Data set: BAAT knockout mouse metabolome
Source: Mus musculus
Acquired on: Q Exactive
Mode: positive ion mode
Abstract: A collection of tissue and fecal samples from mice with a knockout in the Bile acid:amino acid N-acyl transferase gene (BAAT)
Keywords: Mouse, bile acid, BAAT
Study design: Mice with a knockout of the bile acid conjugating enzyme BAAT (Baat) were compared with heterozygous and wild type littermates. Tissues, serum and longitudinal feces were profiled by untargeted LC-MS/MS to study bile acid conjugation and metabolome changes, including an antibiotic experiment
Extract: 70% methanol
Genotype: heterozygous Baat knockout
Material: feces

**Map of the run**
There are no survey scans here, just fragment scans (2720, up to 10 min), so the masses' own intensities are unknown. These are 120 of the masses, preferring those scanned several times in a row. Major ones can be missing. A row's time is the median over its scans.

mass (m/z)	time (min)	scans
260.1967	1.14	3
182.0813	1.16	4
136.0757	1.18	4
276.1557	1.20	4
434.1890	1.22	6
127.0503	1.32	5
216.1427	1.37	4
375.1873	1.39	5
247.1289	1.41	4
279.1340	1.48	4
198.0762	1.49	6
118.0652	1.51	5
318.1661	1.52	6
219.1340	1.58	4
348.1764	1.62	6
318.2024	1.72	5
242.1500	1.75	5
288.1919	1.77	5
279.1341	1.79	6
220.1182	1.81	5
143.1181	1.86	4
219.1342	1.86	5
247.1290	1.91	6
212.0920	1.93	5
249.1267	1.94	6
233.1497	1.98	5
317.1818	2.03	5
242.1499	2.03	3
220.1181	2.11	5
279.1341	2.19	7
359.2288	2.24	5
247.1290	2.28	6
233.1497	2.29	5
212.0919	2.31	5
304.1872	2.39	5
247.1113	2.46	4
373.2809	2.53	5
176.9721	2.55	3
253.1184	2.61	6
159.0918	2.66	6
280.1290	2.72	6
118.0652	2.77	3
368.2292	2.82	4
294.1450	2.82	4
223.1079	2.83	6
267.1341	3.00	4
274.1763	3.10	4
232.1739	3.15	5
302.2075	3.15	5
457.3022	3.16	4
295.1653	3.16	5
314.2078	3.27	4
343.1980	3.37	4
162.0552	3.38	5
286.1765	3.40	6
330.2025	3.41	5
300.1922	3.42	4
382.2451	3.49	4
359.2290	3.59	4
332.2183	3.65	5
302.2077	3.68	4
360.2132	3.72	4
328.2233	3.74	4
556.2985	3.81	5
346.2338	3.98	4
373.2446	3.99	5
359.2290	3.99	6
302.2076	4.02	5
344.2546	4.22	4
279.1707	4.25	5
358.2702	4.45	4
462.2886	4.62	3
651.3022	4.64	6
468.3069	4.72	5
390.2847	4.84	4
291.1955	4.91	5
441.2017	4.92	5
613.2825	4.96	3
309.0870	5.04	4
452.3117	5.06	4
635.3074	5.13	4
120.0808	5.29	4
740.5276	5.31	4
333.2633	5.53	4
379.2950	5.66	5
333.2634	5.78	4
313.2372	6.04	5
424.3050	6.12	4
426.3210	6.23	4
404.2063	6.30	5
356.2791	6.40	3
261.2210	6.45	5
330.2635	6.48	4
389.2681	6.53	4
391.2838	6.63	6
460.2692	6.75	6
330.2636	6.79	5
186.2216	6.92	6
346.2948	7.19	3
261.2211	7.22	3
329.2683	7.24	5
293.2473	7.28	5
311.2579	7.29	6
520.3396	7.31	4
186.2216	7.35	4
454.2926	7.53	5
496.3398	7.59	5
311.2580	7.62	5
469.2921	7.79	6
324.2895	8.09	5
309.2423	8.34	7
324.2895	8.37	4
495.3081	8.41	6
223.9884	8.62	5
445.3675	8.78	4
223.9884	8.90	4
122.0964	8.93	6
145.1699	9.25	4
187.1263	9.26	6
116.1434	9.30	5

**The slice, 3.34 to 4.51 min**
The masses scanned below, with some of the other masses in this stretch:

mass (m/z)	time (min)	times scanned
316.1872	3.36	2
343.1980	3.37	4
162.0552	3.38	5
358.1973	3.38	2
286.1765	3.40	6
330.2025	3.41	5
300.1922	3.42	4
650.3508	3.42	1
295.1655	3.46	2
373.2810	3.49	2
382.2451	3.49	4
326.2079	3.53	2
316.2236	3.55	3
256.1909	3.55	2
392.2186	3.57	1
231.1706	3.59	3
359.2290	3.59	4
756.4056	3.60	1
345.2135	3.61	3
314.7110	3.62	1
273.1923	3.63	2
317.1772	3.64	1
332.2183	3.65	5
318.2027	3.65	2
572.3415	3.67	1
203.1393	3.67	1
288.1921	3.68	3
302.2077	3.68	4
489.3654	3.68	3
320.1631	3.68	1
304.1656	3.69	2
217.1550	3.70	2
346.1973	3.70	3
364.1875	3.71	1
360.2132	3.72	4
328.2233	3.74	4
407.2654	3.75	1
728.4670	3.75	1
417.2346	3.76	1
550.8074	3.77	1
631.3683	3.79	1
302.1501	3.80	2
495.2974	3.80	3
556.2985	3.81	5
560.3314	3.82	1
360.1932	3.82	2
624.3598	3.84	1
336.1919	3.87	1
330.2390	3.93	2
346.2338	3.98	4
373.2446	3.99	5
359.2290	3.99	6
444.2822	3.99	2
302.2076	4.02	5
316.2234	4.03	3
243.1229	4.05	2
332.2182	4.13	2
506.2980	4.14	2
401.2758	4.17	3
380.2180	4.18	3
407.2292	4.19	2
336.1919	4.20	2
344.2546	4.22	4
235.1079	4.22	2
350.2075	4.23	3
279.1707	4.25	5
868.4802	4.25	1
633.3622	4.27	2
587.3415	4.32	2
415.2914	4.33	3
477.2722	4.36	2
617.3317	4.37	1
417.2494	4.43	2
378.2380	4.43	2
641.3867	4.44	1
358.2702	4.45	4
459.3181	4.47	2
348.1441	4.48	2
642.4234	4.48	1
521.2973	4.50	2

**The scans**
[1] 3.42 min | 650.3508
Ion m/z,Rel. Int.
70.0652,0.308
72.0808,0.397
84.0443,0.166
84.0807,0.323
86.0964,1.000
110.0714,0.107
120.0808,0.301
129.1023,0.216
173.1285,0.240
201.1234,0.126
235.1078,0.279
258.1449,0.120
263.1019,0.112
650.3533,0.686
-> Fragments with one fitting formula: 173.1285 C8H17N2O2+, 129.1023 C6H13N2O+, 120.0808 C8H10N+, 110.0714 C5H8N3+, 86.0964 C5H12N+, 84.0807 C5H10N+, 84.0443 C4H6NO+, 72.0808 C4H10N+, 70.0652 C4H8N+.

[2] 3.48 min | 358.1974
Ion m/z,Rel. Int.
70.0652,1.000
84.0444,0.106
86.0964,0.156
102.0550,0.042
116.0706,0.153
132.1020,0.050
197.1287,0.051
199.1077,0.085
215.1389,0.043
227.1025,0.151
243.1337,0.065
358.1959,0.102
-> Likely formula C16H27N3O6 ([M+H]+, ion C16H28N3O6+). (p = 0.98). Likely class: Carboxylic acids and derivatives.
Candidates for C16H27N3O6 [M+H]+, with the chance of each:
- Glu-Leu-Pro, CC(C)CC(NC(=O)C(N)CCC(=O)O)C(=O)N1CCCC1C(=O)O 0.09
- Ile-Glu-Pro, CCC(C)C(N)C(=O)NC(CCC(=O)O)C(=O)N1CCCC1C(=O)O 0.05
- Leu-Glu-Pro, CC(C)CC(N)C(=O)NC(CCC(=O)O)C(=O)N1CCCC1C(=O)O 0.04
- Glu-Ile-Pro, CCC(C)C(NC(=O)C(N)CCC(=O)O)C(=O)N1CCCC1C(=O)O 0.03
- other 0.79
Assigned peaks:
- 70.0652 C4H8N+
- 84.0444 C4H6NO+
- 86.0964 C5H12N+
- 102.0550 C4H8NO2+
- 116.0706 C5H10NO2+
- 132.1020 C6H14NO2+
- 197.1287 C10H17N2O2+ loss of C6H11NO4
- 199.1077 C9H15N2O3+ loss of C7H13NO3
- 215.1389 C10H19N2O3+ loss of C6H9NO3
- 227.1025 C10H15N2O4+ loss of C6H13NO2
- 243.1337 C11H19N2O4+ loss of C5H9NO2
- 358.1959 C16H28N3O6+ precursor

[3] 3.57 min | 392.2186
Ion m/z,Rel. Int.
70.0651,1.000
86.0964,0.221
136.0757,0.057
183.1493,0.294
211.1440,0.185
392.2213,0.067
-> Likely formula C20H29N3O5 ([M+H]+, ion C20H30N3O5+). (p = 0.99).
Candidates for C20H29N3O5 [M+H]+, with the chance of each:
- Pro-Ile-Tyr, CCC(C)C(NC(=O)C1CCCN1)C(=O)NC(Cc1ccc(O)cc1)C(=O)O 0.25
- Pro-Leu-Tyr, CC(C)CC(NC(=O)C1CCCN1)C(=O)NC(Cc1ccc(O)cc1)C(=O)O 0.06
- other 0.69
Assigned peaks:
- 70.0651 C4H8N+
- 86.0964 C5H12N+
- 136.0757 C8H10NO+
- 183.1493 C10H19N2O+
- 211.1440 C11H19N2O2+ loss of C9H11NO3
- 392.2213 C20H30N3O5+ precursor

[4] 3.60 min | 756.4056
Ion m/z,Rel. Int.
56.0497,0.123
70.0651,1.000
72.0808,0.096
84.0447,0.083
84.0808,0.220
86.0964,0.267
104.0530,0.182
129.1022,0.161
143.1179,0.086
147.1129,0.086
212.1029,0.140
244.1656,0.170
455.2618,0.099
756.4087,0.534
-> Ion formula probably C33H58N9O9S+. (p = 0.77).
Assigned peaks:
- 56.0497 C3H6N+
- 70.0651 C4H8N+
- 72.0808 C4H10N+
- 84.0447 C4H6NO+
- 84.0808 C5H10N+
- 86.0964 C5H12N+
- 104.0530 C4H10NS+
- 129.1022 C6H13N2O+
- 143.1179 C7H15N2O+
- 147.1129 C6H15N2O2+
- 244.1656 C11H22N3O3+
- 756.4087 C33H58N9O9S+ precursor

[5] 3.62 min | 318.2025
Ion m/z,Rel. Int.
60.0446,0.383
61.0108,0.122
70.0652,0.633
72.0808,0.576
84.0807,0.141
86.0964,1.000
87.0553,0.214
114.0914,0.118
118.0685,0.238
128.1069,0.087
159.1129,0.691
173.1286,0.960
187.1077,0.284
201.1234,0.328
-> Likely formula C14H27N3O5 ([M+H]+, ion C14H28N3O5+). (p = 0.97). Likely class: Carboxylic acids and derivatives.
Candidates for C14H27N3O5 [M+H]+, with the chance of each:
- Ser-Val-Ile, CCC(C)C(NC(=O)C(NC(=O)C(N)CO)C(C)C)C(=O)O 0.20
- Ser-Val-Leu, CC(C)CC(NC(=O)C(NC(=O)C(N)CO)C(C)C)C(=O)O 0.15
- Ser-Leu-Val, CC(C)CC(NC(=O)C(N)CO)C(=O)NC(C(=O)O)C(C)C 0.07
- other 0.58
Assigned peaks:
- 60.0446 C2H6NO+
- 70.0652 C4H8N+
- 72.0808 C4H10N+
- 84.0807 C5H10N+
- 86.0964 C5H12N+
- 87.0553 C3H7N2O+
- 114.0914 C6H12NO+
- 128.1069 C7H14NO+ loss of C7H14N2O4
- 159.1129 C7H15N2O2+ loss of C7H13NO3
- 173.1286 C8H17N2O2+ loss of C6H11NO3
- 187.1077 C8H15N2O3+ loss of C6H13NO2
- 201.1234 C9H17N2O3+ loss of C5H11NO2

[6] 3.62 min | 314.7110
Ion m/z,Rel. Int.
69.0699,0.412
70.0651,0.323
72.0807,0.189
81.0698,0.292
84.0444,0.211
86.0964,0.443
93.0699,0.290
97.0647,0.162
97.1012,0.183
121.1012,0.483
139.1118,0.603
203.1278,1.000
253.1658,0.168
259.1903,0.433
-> Fragments with one fitting formula: 97.1012 C7H13+, 97.0647 C6H9O+, 93.0699 C7H9+, 86.0964 C5H12N+, 84.0444 C4H6NO+, 81.0698 C6H9+, 72.0807 C4H10N+, 70.0651 C4H8N+, 69.0699 C5H9+.

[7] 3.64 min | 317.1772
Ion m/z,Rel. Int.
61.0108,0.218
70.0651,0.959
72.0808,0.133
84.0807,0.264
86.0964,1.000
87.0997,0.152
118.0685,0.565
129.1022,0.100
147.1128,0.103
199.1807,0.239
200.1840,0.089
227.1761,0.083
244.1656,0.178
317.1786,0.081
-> Fragments with one fitting formula: 86.0964 C5H12N+, 84.0807 C5H10N+, 72.0808 C4H10N+, 70.0651 C4H8N+.

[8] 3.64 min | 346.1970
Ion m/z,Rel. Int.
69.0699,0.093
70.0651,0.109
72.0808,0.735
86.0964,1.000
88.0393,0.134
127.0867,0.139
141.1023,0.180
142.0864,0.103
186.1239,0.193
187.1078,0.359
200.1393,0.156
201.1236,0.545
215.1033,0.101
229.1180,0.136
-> [M+H]+ of C15H27N3O6; a weak lead is Asp-Leu-Val, CC(C)CC(NC(=O)C(N)CC(=O)O)C(=O)NC(C(=O)O)C(C)C or something close to it. (p = 0.52).
Candidates for C15H27N3O6 [M+H]+, with the chance of each:
- Asp-Leu-Val, CC(C)CC(NC(=O)C(N)CC(=O)O)C(=O)NC(C(=O)O)C(C)C 0.08
- Asp-Ile-Val, CCC(C)C(NC(=O)C(N)CC(=O)O)C(=O)NC(C(=O)O)C(C)C 0.07
- other 0.85
Assigned peaks:
- 69.0699 C5H9+
- 70.0651 C4H8N+
- 72.0808 C4H10N+
- 86.0964 C5H12N+
- 88.0393 C3H6NO2+
- 127.0867 C6H11N2O+
- 141.1023 C7H13N2O+
- 142.0864 C7H12NO2+
- 186.1239 C8H16N3O2+ loss of C7H12O4
- 187.1078 C8H15N2O3+ loss of C7H13NO3
- 200.1393 C9H18N3O2+ loss of C6H10O4
- 201.1236 C9H17N2O3+ loss of C6H11NO3
- 215.1033 C9H15N2O4+ loss of C6H13NO2
- 229.1180 C10H17N2O4+ loss of C5H11NO2

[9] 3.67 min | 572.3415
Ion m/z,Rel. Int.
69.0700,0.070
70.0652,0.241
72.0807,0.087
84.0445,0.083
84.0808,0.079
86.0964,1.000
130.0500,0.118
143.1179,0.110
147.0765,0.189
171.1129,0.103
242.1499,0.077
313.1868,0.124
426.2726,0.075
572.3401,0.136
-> Ion formula probably C25H46N7O8+. (p = 0.69).
Assigned peaks:
- 69.0700 C5H9+
- 70.0652 C4H8N+
- 72.0807 C4H10N+
- 84.0445 C4H6NO+
- 84.0808 C5H10N+
- 86.0964 C5H12N+
- 130.0500 C5H8NO3+
- 143.1179 C7H15N2O+
- 147.0765 C5H11N2O3+
- 171.1129 C8H15N2O2+
- 242.1499 C11H20N3O3+
- 572.3401 C25H46N7O8+ precursor

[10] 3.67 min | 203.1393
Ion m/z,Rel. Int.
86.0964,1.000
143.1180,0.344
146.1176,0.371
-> [M+H]+ of C9H18N2O3; a weak lead is methyl (2S)-2-[(2-aminoacetyl)amino]-4-methylpentanoate, COC(=O)C(CC(C)C)NC(=O)CN or something close to it. (p = 0.66). Likely class: Carboxylic acids and derivatives.
Assigned peaks:
- 86.0964 C5H12N+ loss of C4H7NO3
- 143.1180 C7H15N2O+ loss of C2H4O2
- 146.1176 C7H16NO2+ loss of C2H3NO

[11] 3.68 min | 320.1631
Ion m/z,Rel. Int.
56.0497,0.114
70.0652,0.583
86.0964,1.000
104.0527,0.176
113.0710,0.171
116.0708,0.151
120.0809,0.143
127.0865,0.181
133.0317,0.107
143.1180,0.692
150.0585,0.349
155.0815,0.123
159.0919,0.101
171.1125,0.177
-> Ion formula probably C16H22N3O4+. (p = 0.72).
Candidates for C16H21N3O4 [M+H]+, with the chance of each:
- Pro-Gly-Phe, O=C(CNC(=O)C1CCCN1)NC(Cc1ccccc1)C(=O)O 0.13
- Phe-Pro-Gly, NC(Cc1ccccc1)C(=O)N1CCCC1C(=O)NCC(=O)O 0.08
- Gly-Pro-Phe, NCC(=O)N1CCCC1C(=O)NC(Cc1ccccc1)C(=O)O 0.06
- other 0.73
Assigned peaks:
- 56.0497 C3H6N+
- 70.0652 C4H8N+
- 86.0964 C5H12N+
- 113.0710 C5H9N2O+
- 116.0708 C5H10NO2+
- 120.0809 C8H10N+
- 127.0865 C6H11N2O+ loss of C10H11NO3
- 143.1180 C7H15N2O+ loss of C9H7NO3
- 155.0815 C7H11N2O2+ loss of C9H11NO2
- 159.0919 C10H11N2+ loss of C6H11NO4
- 171.1125 C8H15N2O2+ loss of C8H7NO2

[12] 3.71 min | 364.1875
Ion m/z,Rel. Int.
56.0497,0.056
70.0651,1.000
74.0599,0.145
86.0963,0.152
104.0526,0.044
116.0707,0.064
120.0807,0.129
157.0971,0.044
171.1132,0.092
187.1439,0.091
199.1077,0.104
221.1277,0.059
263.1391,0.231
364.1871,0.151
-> [M+H]+ of C18H25N3O5; probably Thr-Pro-Phe, CC(O)C(N)C(=O)N1CCCC1C(=O)NC(Cc1ccccc1)C(=O)O or a near isomer. (p = 0.72). Likely class: Polypeptides.
Assigned peaks:
- 56.0497 C3H6N+
- 70.0651 C4H8N+
- 74.0599 C3H8NO+
- 86.0963 C5H12N+
- 116.0707 C5H10NO2+
- 120.0807 C8H10N+
- 157.0971 C7H13N2O2+
- 171.1132 C8H15N2O2+ loss of C10H11NO3
- 187.1439 C9H19N2O2+ loss of C9H7NO3
- 199.1077 C9H15N2O3+ loss of C9H11NO2
- 221.1277 C12H17N2O2+ loss of C6H9NO3
- 263.1391 C14H19N2O3+ loss of C4H7NO2
- 364.1871 C18H26N3O5+ precursor

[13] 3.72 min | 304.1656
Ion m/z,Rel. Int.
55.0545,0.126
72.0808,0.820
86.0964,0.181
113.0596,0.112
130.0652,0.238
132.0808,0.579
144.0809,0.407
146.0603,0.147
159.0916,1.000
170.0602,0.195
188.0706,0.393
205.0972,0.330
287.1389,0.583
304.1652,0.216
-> [M+H]+ of C16H21N3O3; probably Val-trp, CC(C)C(N)C(=O)NC(Cc1c[nH]c2ccccc12)C(=O)O or a near isomer. (p = 0.73). Likely class: Carboxylic acids and derivatives.
Assigned peaks:
- 55.0545 C4H7+
- 72.0808 C4H10N+
- 86.0964 C5H12N+
- 113.0596 C6H9O2+ loss of C10H13N3O
- 130.0652 C9H8N+ loss of C7H14N2O3
- 132.0808 C9H10N+ loss of C7H12N2O3
- 144.0809 C10H10N+ loss of C6H12N2O3
- 146.0603 C9H8NO+ loss of C7H14N2O2
- 159.0916 C10H11N2+ loss of C6H11NO3
- 170.0602 C11H8NO+ loss of C5H14N2O2
- 188.0706 C11H10NO2+ loss of C5H12N2O
- 205.0972 C11H13N2O2+ loss of C5H9NO
- 287.1389 C16H19N2O3+ loss of NH3
- 304.1652 C16H22N3O3+ precursor

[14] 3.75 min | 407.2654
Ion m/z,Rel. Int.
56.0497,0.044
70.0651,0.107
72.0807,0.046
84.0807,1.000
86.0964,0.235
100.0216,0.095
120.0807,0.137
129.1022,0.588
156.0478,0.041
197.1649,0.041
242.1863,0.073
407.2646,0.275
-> Likely formula C21H34N4O4 ([M+H]+, ion C21H35N4O4+). (p = 0.97). Likely class: Polypeptides.
Candidates for C21H34N4O4 [M+H]+, with the chance of each:
- Lys-Leu-Phe, CC(C)CC(NC(=O)C(N)CCCCN)C(=O)NC(Cc1ccccc1)C(=O)O 0.17
- Lys-Ile-Phe, CCC(C)C(NC(=O)C(N)CCCCN)C(=O)NC(Cc1ccccc1)C(=O)O 0.12
- Leu-Lys-Phe, CC(C)CC(N)C(=O)NC(CCCCN)C(=O)NC(Cc1ccccc1)C(=O)O 0.05
- other 0.66
Assigned peaks:
- 56.0497 C3H6N+
- 70.0651 C4H8N+
- 72.0807 C4H10N+
- 84.0807 C5H10N+
- 86.0964 C5H12N+
- 120.0807 C8H10N+
- 129.1022 C6H13N2O+
- 197.1649 C11H21N2O+
- 242.1863 C12H24N3O2+ loss of C9H11NO2
- 407.2646 C21H35N4O4+ precursor

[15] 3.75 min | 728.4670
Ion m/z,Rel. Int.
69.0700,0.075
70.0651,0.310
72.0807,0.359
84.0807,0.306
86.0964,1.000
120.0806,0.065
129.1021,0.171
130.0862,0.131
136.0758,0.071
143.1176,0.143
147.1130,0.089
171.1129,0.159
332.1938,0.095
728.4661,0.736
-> Fragments with one fitting formula: 171.1129 C8H15N2O2+, 147.1130 C6H15N2O2+, 143.1176 C7H15N2O+, 136.0758 C8H10NO+, 130.0862 C6H12NO2+, 129.1021 C6H13N2O+, 120.0806 C8H10N+, 86.0964 C5H12N+, 84.0807 C5H10N+, 72.0807 C4H10N+, 70.0651 C4H8N+, 69.0700 C5H9+.

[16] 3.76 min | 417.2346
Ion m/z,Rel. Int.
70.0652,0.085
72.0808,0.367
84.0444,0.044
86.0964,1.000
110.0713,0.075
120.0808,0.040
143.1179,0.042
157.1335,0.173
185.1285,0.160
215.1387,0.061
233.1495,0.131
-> Likely formula C18H32N4O7 ([M+H]+, ion C18H33N4O7+). (p = 0.85).
Assigned peaks:
- 70.0652 C4H8N+
- 72.0808 C4H10N+
- 84.0444 C4H6NO+
- 86.0964 C5H12N+
- 110.0713 C5H8N3+
- 120.0808 C8H10N+
- 143.1179 C7H15N2O+
- 157.1335 C8H17N2O+
- 185.1285 C9H17N2O2+
- 215.1387 C10H19N2O3+
- 233.1495 C10H21N2O4+ loss of C8H12N2O3

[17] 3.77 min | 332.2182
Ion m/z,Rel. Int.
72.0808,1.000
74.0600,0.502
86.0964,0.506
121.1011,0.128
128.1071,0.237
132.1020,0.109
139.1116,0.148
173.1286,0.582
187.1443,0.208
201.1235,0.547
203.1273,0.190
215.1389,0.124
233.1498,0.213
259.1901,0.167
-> Likely formula C15H29N3O5 ([M+H]+, ion C15H30N3O5+). (p = 0.96).
Candidates for C15H29N3O5 [M+H]+, with the chance of each:
- Leu-Thr-Val, CC(C)CC(N)C(=O)NC(C(=O)NC(C(=O)O)C(C)C)C(C)O 0.07
- Val-Thr-Leu, CC(C)CC(NC(=O)C(NC(=O)C(N)C(C)C)C(C)O)C(=O)O 0.07
- other 0.86
Assigned peaks:
- 72.0808 C4H10N+
- 74.0600 C3H8NO+
- 86.0964 C5H12N+
- 121.1011 C9H13+
- 128.1071 C7H14NO+
- 132.1020 C6H14NO2+
- 139.1116 C9H15O+ loss of C6H15N3O4
- 173.1286 C8H17N2O2+ loss of C7H13NO3
- 187.1443 C9H19N2O2+ loss of C6H11NO3
- 201.1235 C9H17N2O3+ loss of C6H13NO2
- 203.1273 C10H19O4+ loss of C5H11N3O
- 215.1389 C10H19N2O3+ loss of C5H11NO2
- 233.1498 C10H21N2O4+ loss of C5H9NO
- 259.1901 C14H27O4+ loss of CH3N3O

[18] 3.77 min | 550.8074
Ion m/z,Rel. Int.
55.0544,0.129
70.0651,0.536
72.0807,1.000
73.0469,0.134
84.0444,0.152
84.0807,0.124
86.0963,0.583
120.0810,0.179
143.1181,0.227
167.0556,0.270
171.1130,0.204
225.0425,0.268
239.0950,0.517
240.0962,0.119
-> Fragments with one fitting formula: 171.1130 C8H15N2O2+, 143.1181 C7H15N2O+, 120.0810 C8H10N+, 86.0963 C5H12N+, 84.0807 C5H10N+, 84.0444 C4H6NO+, 72.0807 C4H10N+, 70.0651 C4H8N+, 55.0544 C4H7+.

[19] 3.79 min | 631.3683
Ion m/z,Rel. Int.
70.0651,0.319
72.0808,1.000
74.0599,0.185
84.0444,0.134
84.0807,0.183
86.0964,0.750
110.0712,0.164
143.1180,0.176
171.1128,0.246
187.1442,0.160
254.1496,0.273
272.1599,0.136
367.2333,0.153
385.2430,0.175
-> Ion formula probably C28H51N6O10+. (p = 0.69).
Assigned peaks:
- 70.0651 C4H8N+
- 72.0808 C4H10N+
- 74.0599 C3H8NO+
- 84.0444 C4H6NO+
- 84.0807 C5H10N+
- 86.0964 C5H12N+
- 110.0712 C5H8N3+
- 143.1180 C7H15N2O+
- 171.1128 C8H15N2O2+
- 187.1442 C9H19N2O2+
- 254.1496 C12H20N3O3+
- 272.1599 C12H22N3O4+

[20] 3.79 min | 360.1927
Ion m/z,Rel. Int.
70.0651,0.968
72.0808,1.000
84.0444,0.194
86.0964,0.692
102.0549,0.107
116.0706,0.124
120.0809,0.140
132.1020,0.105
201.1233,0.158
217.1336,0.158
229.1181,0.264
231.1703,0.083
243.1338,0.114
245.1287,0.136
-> [M+H]+ of C19H25N3O4; a weak lead is Phe-Pro-Pro, NC(Cc1ccccc1)C(=O)N1CCCC1C(=O)N1CCCC1C(=O)O or something close to it. A better scan would help confirm this. (p = 0.64).
Assigned peaks:
- 70.0651 C4H8N+
- 72.0808 C4H10N+
- 84.0444 C4H6NO+
- 86.0964 C5H12N+
- 102.0549 C4H8NO2+
- 116.0706 C5H10NO2+
- 120.0809 C8H10N+
- 132.1020 C6H14NO2+
- 201.1233 C9H17N2O3+ loss of C10H9NO
- 217.1336 C13H17N2O+ loss of C6H9NO3
- 229.1181 C10H17N2O4+ loss of C9H9N
- 243.1338 C11H19N2O4+ loss of C8H7N
- 245.1287 C14H17N2O2+ loss of C5H9NO2

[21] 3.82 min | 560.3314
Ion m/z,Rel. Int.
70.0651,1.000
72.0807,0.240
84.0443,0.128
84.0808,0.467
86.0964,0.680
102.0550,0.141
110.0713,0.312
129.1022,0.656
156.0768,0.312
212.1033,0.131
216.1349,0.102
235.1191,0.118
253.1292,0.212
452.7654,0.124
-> Fragments with one fitting formula: 156.0768 C6H10N3O2+, 129.1022 C6H13N2O+, 110.0713 C5H8N3+, 102.0550 C4H8NO2+, 86.0964 C5H12N+, 84.0808 C5H10N+, 84.0443 C4H6NO+, 72.0807 C4H10N+, 70.0651 C4H8N+.

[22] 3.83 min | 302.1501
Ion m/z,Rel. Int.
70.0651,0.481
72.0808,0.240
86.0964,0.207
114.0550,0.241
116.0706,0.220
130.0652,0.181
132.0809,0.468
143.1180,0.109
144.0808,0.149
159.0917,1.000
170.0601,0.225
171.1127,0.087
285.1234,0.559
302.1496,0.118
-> [M+H]+ of C16H19N3O3; probably trp-pro, NC(Cc1c[nH]c2ccccc12)C(=O)N1CCCC1C(=O)O or a near isomer. (p = 0.80). Likely class: Carboxylic acids and derivatives.
Assigned peaks:
- 70.0651 C4H8N+
- 72.0808 C4H10N+
- 86.0964 C5H12N+
- 114.0550 C5H8NO2+ loss of C11H12N2O
- 116.0706 C5H10NO2+ loss of C11H10N2O
- 130.0652 C9H8N+ loss of C7H12N2O3
- 132.0809 C9H10N+ loss of C7H10N2O3
- 143.1180 C7H15N2O+ loss of C9H5NO2
- 144.0808 C10H10N+ loss of C6H10N2O3
- 159.0917 C10H11N2+ loss of C6H9NO3
- 170.0601 C11H8NO+ loss of C5H12N2O2
- 171.1127 C8H15N2O2+ loss of C8H5NO
- 285.1234 C16H17N2O3+ loss of NH3
- 302.1496 C16H20N3O3+ precursor

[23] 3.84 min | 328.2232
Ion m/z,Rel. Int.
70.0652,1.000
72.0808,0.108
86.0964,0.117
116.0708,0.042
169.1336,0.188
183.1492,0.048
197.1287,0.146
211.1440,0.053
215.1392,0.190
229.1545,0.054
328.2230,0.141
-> Likely formula C16H29N3O4 ([M+H]+, ion C16H30N3O4+). (p = 0.98).
Candidates for C16H29N3O4 [M+H]+, with the chance of each:
- Ile-Pro-Val, CCC(C)C(N)C(=O)N1CCCC1C(=O)NC(C(=O)O)C(C)C 0.28
- Leu-Pro-Val, CC(C)CC(N)C(=O)N1CCCC1C(=O)NC(C(=O)O)C(C)C 0.10
- CCC(C)C(NC(=O)C1CCCN1C(=O)C(N)C(C)C)C(=O)O 0.03
- other 0.59
Assigned peaks:
- 70.0652 C4H8N+
- 72.0808 C4H10N+
- 86.0964 C5H12N+
- 116.0708 C5H10NO2+
- 169.1336 C9H17N2O+ loss of C7H13NO3
- 183.1492 C10H19N2O+ loss of C6H11NO3
- 197.1287 C10H17N2O2+ loss of C6H13NO2
- 211.1440 C11H19N2O2+ loss of C5H11NO2
- 215.1392 C10H19N2O3+ loss of C6H11NO
- 229.1545 C11H21N2O3+ loss of C5H9NO
- 328.2230 C16H30N3O4+ precursor

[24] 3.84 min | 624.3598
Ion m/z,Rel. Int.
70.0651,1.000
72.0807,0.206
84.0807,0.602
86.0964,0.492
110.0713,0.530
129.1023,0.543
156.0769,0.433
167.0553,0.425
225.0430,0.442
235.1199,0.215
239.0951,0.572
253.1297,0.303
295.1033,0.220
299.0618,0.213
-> Fragments with one fitting formula: 156.0769 C6H10N3O2+, 129.1023 C6H13N2O+, 110.0713 C5H8N3+, 86.0964 C5H12N+, 84.0807 C5H10N+, 72.0807 C4H10N+, 70.0651 C4H8N+.

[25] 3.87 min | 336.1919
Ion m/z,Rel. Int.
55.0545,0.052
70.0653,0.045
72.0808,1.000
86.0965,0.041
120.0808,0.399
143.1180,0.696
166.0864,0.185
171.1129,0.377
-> [M+H]+ of C17H25N3O4; a weak lead is Ala-Val-Phe, CC(N)C(=O)NC(C(=O)NC(Cc1ccccc1)C(=O)O)C(C)C or something close to it. (p = 0.53). Likely class: Polypeptides.
Candidates for C17H25N3O4 [M+H]+, with the chance of each:
- Ala-Val-Phe, CC(N)C(=O)NC(C(=O)NC(Cc1ccccc1)C(=O)O)C(C)C 0.25
- Val-Ala-Phe, CC(NC(=O)C(N)C(C)C)C(=O)NC(Cc1ccccc1)C(=O)O 0.07
- other 0.68
Assigned peaks:
- 55.0545 C4H7+
- 70.0653 C4H8N+
- 72.0808 C4H10N+
- 86.0965 C5H12N+
- 120.0808 C8H10N+
- 143.1180 C7H15N2O+ loss of C10H11NO3
- 166.0864 C9H12NO2+ loss of C8H14N2O2
- 171.1129 C8H15N2O2+ loss of C9H11NO2

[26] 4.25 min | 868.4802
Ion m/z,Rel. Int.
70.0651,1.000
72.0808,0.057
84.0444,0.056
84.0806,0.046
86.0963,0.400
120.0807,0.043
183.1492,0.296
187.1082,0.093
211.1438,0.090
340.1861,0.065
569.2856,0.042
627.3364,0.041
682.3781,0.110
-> Fragments with one fitting formula: 86.0963 C5H12N+, 84.0444 C4H6NO+, 72.0808 C4H10N+, 70.0651 C4H8N+.

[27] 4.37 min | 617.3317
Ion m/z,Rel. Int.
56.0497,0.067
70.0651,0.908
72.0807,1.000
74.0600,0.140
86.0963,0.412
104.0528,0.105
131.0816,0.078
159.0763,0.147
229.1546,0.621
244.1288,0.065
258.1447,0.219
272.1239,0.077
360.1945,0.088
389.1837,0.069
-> Fragments with one fitting formula: 159.0763 C6H11N2O3+, 131.0816 C5H11N2O2+, 86.0963 C5H12N+, 74.0600 C3H8NO+, 72.0807 C4H10N+, 70.0651 C4H8N+, 56.0497 C3H6N+.

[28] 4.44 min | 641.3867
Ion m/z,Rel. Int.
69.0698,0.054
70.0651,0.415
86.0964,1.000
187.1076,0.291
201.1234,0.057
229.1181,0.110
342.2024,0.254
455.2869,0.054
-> Likely formula C30H52N6O9 ([M+H]+, ion C30H53N6O9+). A better scan would help confirm this. (p = 0.87).
Assigned peaks:
- 69.0698 C5H9+
- 70.0651 C4H8N+
- 86.0964 C5H12N+
- 187.1076 C8H15N2O3+
- 201.1234 C9H17N2O3+
- 229.1181 C10H17N2O4+
- 342.2024 C16H28N3O5+
- 455.2869 C22H39N4O6+ loss of C8H14N2O3

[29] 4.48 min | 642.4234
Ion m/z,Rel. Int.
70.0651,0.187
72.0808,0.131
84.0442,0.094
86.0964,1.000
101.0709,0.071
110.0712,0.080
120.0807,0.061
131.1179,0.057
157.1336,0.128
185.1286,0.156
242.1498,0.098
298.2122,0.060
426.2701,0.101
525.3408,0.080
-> Fragments with one fitting formula: 157.1336 C8H17N2O+, 131.1179 C6H15N2O+, 120.0807 C8H10N+, 110.0712 C5H8N3+, 101.0709 C4H9N2O+, 86.0964 C5H12N+, 84.0442 C4H6NO+, 72.0808 C4H10N+, 70.0651 C4H8N+.

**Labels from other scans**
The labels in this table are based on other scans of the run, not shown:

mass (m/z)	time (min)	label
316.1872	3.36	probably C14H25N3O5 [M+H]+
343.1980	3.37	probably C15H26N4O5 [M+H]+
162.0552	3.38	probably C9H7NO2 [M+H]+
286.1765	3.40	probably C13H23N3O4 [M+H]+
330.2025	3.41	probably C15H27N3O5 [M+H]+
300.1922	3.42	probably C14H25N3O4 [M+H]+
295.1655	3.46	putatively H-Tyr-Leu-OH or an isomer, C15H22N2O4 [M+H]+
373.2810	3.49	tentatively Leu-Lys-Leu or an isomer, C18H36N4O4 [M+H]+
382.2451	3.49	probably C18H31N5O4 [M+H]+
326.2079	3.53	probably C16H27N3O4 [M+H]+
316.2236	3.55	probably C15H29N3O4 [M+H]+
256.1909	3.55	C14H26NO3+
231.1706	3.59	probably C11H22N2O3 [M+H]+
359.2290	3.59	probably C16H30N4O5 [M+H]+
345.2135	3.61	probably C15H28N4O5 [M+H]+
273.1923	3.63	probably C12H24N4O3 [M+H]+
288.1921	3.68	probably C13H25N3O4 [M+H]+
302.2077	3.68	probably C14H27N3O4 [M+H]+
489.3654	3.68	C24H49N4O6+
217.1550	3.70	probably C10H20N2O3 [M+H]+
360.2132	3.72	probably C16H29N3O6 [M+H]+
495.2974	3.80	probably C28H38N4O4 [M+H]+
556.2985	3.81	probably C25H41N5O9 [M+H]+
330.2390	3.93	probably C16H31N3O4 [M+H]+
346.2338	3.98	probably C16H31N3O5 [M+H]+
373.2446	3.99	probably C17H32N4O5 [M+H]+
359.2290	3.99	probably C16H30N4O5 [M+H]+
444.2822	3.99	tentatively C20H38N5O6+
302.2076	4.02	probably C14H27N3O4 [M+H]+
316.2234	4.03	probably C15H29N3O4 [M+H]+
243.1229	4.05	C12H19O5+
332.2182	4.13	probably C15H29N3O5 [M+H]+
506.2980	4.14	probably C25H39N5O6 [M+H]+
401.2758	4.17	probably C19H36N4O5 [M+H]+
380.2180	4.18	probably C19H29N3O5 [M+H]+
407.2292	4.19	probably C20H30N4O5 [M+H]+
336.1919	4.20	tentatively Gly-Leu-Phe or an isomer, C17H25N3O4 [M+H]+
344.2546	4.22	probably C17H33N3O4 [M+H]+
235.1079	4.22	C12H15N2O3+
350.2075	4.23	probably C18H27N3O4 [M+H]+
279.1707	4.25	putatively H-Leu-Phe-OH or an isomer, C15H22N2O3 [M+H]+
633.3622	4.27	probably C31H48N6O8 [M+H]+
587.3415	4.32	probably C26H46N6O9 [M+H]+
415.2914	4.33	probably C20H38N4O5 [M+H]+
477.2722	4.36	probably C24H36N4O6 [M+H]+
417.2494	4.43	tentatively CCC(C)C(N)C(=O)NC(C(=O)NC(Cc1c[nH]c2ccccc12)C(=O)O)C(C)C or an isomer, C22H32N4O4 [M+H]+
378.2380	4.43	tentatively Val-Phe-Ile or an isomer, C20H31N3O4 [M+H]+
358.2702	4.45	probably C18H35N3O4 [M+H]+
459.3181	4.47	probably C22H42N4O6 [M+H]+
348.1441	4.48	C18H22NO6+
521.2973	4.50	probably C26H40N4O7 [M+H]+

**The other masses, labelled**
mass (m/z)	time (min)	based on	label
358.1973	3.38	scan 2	probably C16H27N3O6 [M+H]+
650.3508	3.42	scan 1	no label
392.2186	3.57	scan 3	probably C20H29N3O5 [M+H]+
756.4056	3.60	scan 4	tentatively C33H58N9O9S+
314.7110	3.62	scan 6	no label
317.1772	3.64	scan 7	no label
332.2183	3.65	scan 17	probably C15H29N3O5 [M+H]+
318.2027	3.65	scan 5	probably C14H27N3O5 [M+H]+
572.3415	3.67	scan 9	tentatively C25H46N7O8+
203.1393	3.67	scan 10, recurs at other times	tentatively methyl (2S)-2-[(2-aminoacetyl)amino]-4-methylpentanoate or an isomer, C9H18N2O3 [M+H]+ (perhaps background, or a peak's tail)
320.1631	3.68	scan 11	tentatively C16H22N3O4+
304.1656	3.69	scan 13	likely Val-trp or an isomer, C16H21N3O3 [M+H]+
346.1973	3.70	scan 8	tentatively Asp-Leu-Val or an isomer, C15H27N3O6 [M+H]+
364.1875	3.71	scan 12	likely Thr-Pro-Phe or an isomer, C18H25N3O5 [M+H]+
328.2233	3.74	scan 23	probably C16H29N3O4 [M+H]+
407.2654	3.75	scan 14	probably C21H34N4O4 [M+H]+
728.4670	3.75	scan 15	no label
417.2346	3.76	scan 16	probably C18H32N4O7 [M+H]+
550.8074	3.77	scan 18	no label
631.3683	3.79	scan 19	tentatively C28H51N6O10+
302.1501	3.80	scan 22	likely trp-pro or an isomer, C16H19N3O3 [M+H]+
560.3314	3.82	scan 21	no label
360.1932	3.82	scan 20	tentatively Phe-Pro-Pro or an isomer, C19H25N3O4 [M+H]+
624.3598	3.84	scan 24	no label
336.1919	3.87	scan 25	tentatively Ala-Val-Phe or an isomer, C17H25N3O4 [M+H]+
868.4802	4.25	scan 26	no label
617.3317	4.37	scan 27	no label
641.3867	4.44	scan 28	probably C30H52N6O9 [M+H]+
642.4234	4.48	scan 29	no label